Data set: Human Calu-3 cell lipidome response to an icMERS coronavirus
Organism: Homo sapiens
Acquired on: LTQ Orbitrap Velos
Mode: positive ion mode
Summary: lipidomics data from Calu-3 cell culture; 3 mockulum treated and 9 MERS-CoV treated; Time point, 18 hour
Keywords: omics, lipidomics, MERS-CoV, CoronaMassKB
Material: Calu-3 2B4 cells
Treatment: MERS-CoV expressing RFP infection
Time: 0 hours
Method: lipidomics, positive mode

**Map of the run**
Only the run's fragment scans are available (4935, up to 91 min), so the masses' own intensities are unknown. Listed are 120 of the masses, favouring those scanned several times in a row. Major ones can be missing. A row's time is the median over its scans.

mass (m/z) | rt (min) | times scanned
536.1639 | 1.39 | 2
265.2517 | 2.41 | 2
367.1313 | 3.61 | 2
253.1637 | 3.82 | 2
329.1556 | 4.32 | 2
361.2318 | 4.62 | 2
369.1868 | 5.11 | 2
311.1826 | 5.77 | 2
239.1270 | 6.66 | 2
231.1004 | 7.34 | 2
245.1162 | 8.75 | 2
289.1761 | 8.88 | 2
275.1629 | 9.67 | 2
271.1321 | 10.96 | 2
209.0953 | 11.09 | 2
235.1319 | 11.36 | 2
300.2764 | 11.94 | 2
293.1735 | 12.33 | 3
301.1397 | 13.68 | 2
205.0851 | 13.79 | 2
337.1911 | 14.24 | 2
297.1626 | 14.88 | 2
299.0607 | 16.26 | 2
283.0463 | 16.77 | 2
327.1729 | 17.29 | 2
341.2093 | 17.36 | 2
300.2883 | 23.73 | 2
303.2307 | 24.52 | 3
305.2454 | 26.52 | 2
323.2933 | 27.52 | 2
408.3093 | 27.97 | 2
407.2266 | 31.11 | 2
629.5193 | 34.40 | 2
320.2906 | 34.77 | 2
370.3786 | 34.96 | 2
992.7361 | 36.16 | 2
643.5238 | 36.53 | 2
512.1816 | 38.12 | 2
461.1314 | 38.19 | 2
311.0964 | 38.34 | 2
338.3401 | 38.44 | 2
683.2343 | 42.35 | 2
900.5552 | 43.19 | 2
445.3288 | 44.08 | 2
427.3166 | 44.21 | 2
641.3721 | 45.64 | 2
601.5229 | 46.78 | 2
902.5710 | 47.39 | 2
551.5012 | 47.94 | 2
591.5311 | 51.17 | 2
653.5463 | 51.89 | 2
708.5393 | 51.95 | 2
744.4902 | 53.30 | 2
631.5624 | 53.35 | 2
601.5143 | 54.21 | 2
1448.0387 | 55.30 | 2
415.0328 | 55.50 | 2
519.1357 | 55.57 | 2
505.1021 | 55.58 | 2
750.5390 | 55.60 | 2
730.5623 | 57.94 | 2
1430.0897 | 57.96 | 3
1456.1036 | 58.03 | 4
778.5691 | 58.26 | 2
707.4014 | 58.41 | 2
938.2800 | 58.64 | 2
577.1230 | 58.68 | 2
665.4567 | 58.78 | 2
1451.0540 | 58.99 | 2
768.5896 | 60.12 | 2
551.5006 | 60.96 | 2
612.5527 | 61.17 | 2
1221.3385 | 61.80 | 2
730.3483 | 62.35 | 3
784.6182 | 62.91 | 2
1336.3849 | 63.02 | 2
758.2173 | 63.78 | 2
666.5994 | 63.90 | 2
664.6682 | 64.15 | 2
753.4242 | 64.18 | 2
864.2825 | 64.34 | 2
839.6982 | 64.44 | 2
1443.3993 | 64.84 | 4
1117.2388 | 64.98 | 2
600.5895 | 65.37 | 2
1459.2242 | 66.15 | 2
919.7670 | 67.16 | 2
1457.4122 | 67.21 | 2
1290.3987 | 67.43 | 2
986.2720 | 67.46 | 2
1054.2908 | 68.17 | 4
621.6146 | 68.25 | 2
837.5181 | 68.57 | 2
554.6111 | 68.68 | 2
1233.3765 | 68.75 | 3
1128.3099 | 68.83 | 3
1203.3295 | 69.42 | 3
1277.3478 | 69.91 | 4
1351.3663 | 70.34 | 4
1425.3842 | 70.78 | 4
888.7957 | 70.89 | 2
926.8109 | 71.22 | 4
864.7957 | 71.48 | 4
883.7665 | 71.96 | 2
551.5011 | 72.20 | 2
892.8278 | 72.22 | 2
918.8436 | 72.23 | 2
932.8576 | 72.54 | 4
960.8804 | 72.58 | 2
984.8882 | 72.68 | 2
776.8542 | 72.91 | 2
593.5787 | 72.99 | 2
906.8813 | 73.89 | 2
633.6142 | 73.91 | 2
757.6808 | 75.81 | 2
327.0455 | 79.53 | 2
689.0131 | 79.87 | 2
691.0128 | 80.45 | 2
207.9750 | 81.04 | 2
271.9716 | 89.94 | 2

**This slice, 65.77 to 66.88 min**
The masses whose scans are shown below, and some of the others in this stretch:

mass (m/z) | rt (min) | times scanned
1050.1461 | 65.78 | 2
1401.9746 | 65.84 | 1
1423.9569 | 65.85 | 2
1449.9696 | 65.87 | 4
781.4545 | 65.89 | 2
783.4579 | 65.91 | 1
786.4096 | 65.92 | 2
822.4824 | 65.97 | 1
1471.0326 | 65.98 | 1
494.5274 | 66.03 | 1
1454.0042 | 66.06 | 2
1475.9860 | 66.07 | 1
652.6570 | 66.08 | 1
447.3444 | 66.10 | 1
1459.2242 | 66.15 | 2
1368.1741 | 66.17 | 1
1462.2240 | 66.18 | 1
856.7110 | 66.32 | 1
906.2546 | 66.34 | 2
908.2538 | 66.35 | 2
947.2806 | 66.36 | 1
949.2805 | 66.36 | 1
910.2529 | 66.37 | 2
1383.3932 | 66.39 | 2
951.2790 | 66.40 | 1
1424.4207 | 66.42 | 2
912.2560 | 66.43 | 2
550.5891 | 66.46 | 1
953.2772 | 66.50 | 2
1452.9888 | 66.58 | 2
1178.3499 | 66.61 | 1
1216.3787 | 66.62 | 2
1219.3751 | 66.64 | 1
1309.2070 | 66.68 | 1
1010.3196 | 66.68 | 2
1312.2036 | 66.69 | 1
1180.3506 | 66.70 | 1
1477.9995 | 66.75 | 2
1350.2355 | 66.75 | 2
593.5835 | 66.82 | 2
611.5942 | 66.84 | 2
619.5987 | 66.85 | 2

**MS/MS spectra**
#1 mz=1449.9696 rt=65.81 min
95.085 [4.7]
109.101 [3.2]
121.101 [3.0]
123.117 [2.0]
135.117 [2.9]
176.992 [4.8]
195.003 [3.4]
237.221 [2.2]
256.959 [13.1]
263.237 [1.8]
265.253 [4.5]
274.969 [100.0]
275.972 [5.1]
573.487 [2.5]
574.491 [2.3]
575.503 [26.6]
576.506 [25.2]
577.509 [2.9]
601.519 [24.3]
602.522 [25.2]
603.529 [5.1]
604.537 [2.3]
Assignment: Best ion formula, uncertain: C79H144NaO17P2+.
Assigned peaks: 274.969 C3H10NaO9P2+; 265.253 C18H33O+; 256.959 C3H8NaO8P2+; 176.992 C3H7NaO5P+; 95.085 C7H11+

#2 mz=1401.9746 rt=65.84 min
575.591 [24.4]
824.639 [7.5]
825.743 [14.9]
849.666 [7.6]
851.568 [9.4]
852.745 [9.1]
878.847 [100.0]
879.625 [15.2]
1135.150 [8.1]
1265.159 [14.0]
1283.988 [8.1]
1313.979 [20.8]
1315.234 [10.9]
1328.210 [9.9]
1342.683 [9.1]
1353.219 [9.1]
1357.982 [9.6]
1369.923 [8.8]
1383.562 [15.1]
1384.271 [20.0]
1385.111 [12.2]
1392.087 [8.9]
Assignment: Best ion formula, uncertain: C77H143O17P2+. Another ion of the same compound would help confirm this. Much of the strong signal is not assigned to this ion.

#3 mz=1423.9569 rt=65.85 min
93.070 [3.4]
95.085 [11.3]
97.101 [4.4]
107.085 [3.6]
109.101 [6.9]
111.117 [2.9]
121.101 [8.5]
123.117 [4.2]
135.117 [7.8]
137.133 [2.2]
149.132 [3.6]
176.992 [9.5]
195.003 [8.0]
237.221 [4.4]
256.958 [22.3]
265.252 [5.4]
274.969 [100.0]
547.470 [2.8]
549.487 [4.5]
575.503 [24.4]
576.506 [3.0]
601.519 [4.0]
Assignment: Tentatively the lipid CL 68:4 (C77H142O17P2, [M+Na]+).
Assigned peaks: 274.969 C3H10NaO9P2+; 265.252 C18H33O+; 256.958 C3H8NaO8P2+; 237.221 C16H29O+; 195.003 C3H9NaO6P+; 176.992 C3H7NaO5P+; 135.117 C10H15+; 123.117 C9H15+; 121.101 C9H13+; 109.101 C8H13+; 97.101 C7H13+; 95.085 C7H11+

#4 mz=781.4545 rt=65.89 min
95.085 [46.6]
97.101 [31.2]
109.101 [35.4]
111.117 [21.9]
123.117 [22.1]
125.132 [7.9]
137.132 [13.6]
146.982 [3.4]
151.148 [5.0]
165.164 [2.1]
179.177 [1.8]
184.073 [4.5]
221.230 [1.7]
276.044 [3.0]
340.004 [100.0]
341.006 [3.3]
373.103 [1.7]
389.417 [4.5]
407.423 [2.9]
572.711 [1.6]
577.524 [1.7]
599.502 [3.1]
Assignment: Low-mass fragments fit 151.148 C11H19+, 137.132 C10H17+, 125.132 C9H17+, 123.117 C9H15+, 111.117 C8H15+, 109.101 C8H13+, 97.101 C7H13+, 95.085 C7H11+.

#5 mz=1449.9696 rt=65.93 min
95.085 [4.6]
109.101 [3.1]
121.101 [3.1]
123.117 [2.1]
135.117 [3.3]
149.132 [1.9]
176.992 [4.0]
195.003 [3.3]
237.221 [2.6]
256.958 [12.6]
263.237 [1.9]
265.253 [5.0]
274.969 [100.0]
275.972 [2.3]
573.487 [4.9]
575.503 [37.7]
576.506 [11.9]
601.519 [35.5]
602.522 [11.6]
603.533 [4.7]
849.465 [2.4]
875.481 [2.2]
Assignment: Best ion formula, uncertain: C79H144NaO17P2+.
Assigned peaks: 274.969 C3H10NaO9P2+; 265.253 C18H33O+; 256.958 C3H8NaO8P2+; 176.992 C3H7NaO5P+; 95.085 C7H11+

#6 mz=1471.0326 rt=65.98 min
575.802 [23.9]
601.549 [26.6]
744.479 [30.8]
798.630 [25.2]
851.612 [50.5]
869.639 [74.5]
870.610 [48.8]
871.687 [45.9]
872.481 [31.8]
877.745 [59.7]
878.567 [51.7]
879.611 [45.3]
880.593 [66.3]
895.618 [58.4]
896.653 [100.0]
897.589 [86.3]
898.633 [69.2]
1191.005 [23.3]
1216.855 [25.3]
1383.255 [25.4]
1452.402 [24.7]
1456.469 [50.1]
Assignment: Best ion formula, uncertain: C81H150NO17P2+. This scan alone may not settle the call. Much of the strong signal is not assigned to this ion.

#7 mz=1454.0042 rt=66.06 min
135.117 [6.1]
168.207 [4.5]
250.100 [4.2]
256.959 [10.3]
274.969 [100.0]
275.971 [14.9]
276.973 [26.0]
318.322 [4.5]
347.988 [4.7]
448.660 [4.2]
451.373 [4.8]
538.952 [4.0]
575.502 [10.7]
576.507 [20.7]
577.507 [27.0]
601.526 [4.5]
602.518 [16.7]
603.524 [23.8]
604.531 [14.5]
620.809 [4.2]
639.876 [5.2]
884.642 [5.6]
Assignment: Best ion formula, uncertain: C81H147O17P2+. Another ion of the same compound would help confirm this.

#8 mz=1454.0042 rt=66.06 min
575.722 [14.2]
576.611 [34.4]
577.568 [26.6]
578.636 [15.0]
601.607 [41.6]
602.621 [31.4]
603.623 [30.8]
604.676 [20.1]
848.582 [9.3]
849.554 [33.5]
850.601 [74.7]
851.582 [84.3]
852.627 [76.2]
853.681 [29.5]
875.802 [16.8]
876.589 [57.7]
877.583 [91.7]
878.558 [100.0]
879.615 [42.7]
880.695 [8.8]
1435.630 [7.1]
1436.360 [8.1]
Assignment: Best ion formula, uncertain: C81H147O17P2+. Another ion of the same compound would help confirm this. Much of the strong signal is not assigned to this ion.

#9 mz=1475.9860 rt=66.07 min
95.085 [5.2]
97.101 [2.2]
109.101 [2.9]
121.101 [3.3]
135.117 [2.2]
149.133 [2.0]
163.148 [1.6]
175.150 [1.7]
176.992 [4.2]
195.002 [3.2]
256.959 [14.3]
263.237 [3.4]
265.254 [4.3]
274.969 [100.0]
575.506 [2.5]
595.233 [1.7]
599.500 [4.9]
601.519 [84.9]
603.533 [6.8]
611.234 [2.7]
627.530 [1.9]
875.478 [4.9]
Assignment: Best ion formula, uncertain: C81H146NaO17P2+. Class: Glycerophospholipids.
Assigned peaks: 274.969 C3H10NaO9P2+; 256.959 C3H8NaO8P2+; 176.992 C3H7NaO5P+; 95.085 C7H11+

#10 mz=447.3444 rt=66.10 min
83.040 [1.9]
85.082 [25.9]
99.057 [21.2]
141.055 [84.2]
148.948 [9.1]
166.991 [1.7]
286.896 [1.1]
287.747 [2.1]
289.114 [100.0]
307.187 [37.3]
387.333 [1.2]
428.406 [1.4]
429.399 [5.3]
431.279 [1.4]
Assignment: Best ion formula, uncertain: C28H47O4+. Much of the strong signal is not assigned to this ion.

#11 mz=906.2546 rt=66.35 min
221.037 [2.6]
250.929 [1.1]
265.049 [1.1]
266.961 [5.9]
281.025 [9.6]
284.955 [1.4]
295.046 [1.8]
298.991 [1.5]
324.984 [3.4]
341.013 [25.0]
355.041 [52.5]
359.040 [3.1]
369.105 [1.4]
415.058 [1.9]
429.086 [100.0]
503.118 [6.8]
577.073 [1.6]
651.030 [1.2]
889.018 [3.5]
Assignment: Reads as siloxane background ion. This scan alone may not settle the call.

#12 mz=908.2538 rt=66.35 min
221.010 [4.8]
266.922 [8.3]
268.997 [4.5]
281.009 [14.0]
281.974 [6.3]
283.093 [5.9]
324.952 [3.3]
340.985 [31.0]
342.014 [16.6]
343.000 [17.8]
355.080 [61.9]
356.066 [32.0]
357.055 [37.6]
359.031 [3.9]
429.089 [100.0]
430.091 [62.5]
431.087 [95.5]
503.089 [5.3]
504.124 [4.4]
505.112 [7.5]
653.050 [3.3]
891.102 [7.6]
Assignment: Reads as siloxane background ion. This scan alone may not settle the call.

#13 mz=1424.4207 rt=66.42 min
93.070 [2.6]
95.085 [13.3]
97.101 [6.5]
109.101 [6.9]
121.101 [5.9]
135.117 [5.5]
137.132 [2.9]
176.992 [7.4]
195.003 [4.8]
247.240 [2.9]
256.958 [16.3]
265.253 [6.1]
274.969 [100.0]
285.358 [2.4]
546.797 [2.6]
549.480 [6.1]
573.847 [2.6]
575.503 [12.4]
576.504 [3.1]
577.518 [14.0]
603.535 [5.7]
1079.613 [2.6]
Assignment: Low-mass fragments fit 135.117 C10H15+, 121.101 C9H13+, 109.101 C8H13+, 97.101 C7H13+, 95.085 C7H11+.

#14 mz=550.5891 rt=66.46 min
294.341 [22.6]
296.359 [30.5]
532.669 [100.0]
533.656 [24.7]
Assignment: Ion formula C37H76NO+; adduct and structure open. This scan alone may not settle the call.

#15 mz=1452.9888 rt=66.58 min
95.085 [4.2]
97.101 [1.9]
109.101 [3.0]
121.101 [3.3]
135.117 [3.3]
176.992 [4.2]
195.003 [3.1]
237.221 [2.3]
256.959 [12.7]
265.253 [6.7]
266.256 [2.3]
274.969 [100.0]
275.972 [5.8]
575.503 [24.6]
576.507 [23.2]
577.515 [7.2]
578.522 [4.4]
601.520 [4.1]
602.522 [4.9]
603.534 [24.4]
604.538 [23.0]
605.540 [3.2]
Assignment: Tentatively the lipid CL 70:4 (C79H146O17P2, [M+Na]+). The selected precursor is its M+1 isotope peak.

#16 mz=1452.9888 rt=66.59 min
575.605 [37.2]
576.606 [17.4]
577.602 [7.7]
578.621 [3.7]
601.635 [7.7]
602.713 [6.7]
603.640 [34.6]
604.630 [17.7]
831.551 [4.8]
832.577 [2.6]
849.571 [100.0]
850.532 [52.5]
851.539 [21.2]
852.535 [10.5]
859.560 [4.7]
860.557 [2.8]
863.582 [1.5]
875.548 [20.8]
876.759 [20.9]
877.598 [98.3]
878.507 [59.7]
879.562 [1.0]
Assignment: Best ion formula, uncertain: C79H146NaO17P2+. The selected precursor is its M+1 isotope peak.

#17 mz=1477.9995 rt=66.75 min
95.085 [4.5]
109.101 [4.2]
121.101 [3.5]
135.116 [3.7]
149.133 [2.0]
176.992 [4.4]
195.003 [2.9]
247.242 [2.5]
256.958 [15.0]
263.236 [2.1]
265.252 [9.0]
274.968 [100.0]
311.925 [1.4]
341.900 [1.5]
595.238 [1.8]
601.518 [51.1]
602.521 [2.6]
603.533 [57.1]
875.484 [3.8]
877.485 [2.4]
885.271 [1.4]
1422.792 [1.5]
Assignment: Tentatively the lipid CL 72:5 (C81H148O17P2, [M+Na]+).
Assigned peaks: 274.968 C3H10NaO9P2+; 265.252 C18H33O+; 256.958 C3H8NaO8P2+; 176.992 C3H7NaO5P+; 109.101 C8H13+; 95.085 C7H11+

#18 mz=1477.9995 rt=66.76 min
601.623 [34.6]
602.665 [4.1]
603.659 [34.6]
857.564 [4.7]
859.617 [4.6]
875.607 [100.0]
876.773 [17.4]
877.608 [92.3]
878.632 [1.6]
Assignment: Best ion formula, uncertain: C81H148NaO17P2+. This scan alone may not settle the call. Much of the strong signal is not assigned to this ion.

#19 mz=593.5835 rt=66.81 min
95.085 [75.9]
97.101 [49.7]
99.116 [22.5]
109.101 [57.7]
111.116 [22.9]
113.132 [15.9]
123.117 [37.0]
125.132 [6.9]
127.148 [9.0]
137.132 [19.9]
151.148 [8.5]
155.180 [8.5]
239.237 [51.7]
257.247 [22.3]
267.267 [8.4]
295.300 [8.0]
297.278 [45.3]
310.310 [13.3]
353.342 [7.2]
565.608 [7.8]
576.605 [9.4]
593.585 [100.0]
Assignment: Best ion formula, uncertain: C39H77O3+. This scan alone may not settle the call.
Assigned peaks: 593.585 C39H77O3+ precursor; 353.342 C23H45O2+; 297.278 C19H37O2+; 295.300 C20H39O+; 267.267 C18H35O+; 257.247 C16H33O2+; 239.237 C16H31O+; 155.180 C11H23+; 151.148 C11H19+; 137.132 C10H17+; 127.148 C9H19+; 125.132 C9H17+; 123.117 C9H15+; 113.132 C8H17+; 111.116 C8H15+; 109.101 C8H13+; 99.116 C7H15+; 97.101 C7H13+; 95.085 C7H11+

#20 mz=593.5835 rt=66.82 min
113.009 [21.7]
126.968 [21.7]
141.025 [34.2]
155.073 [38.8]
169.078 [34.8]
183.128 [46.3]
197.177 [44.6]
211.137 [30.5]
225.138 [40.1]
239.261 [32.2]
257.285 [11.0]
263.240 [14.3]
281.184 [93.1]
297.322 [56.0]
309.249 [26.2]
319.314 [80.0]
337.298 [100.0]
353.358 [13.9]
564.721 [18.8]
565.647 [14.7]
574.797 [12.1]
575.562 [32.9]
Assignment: Best ion formula, uncertain: C39H77O3+. This scan alone may not settle the call. Much of the strong signal is not assigned to this ion.

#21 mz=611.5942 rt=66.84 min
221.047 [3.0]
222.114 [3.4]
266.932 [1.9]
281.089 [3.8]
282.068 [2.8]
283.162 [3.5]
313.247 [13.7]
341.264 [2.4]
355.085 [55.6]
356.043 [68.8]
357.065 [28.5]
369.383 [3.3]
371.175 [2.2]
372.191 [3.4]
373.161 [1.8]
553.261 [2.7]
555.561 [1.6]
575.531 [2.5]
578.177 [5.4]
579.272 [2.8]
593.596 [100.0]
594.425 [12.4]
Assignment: Best ion formula, uncertain: C39H79O4+. Much of the strong signal is not assigned to this ion.

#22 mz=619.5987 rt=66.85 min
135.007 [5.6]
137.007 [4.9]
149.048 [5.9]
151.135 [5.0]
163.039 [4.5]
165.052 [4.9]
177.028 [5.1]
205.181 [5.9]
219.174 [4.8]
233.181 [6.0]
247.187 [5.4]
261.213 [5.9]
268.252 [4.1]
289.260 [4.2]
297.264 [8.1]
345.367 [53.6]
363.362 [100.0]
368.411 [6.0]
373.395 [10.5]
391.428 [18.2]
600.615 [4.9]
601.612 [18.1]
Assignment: Best ion formula, uncertain: C41H79O3+.
Assigned peaks: 391.428 C28H55+; 363.362 C25H47O+; 219.174 C15H23O+

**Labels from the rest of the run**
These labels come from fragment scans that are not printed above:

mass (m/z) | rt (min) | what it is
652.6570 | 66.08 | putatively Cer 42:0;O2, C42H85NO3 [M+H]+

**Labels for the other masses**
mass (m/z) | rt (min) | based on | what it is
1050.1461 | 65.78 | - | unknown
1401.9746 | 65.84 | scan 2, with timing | probably [M+H]+ of the molecule that gives 1423.9569 (tentatively CL 68:4)
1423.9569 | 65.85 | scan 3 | tentatively CL 68:4, C77H142O17P2 [M+Na]+
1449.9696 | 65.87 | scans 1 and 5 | tentatively C79H144NaO17P2+
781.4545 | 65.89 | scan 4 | unknown
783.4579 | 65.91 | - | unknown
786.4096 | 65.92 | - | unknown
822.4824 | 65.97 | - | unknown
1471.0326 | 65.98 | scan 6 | tentatively C81H150NO17P2+ (the spectrum may be mixed)
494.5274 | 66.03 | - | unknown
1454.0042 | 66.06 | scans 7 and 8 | tentatively C81H147O17P2+
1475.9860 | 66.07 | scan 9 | tentatively C81H146NaO17P2+
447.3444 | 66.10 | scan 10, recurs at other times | tentatively C28H47O4+ (the spectrum may be mixed) (perhaps background, or a peak's tail)
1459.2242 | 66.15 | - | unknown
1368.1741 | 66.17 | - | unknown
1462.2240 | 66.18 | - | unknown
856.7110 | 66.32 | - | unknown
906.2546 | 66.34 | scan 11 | probably a siloxane background ion
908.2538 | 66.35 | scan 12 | probably a siloxane background ion
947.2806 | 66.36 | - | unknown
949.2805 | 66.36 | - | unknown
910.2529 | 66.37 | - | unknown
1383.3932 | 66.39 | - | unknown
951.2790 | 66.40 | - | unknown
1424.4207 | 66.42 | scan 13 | unknown
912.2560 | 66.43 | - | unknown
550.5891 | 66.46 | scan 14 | probably C37H76NO+
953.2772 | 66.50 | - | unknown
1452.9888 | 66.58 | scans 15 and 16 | perhaps an isotope peak of C79H146NaO17P2+
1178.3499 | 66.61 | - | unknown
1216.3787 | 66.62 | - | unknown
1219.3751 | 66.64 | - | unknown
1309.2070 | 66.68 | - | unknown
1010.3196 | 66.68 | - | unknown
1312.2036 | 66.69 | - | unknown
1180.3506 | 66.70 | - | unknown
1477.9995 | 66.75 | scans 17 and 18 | tentatively CL 72:5, C81H148O17P2 [M+Na]+
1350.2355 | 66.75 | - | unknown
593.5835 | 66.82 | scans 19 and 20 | tentatively C39H77O3+
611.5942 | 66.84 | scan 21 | tentatively C39H79O4+ (the spectrum may be mixed)
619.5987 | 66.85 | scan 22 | tentatively C41H79O3+

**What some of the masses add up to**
- At 65.85 min, 2 masses probably come from one molecule, tentatively CL 68:4 (C77H142O17P2): 1423.9569 [M+Na]+ and 1401.9746 [M+H]+.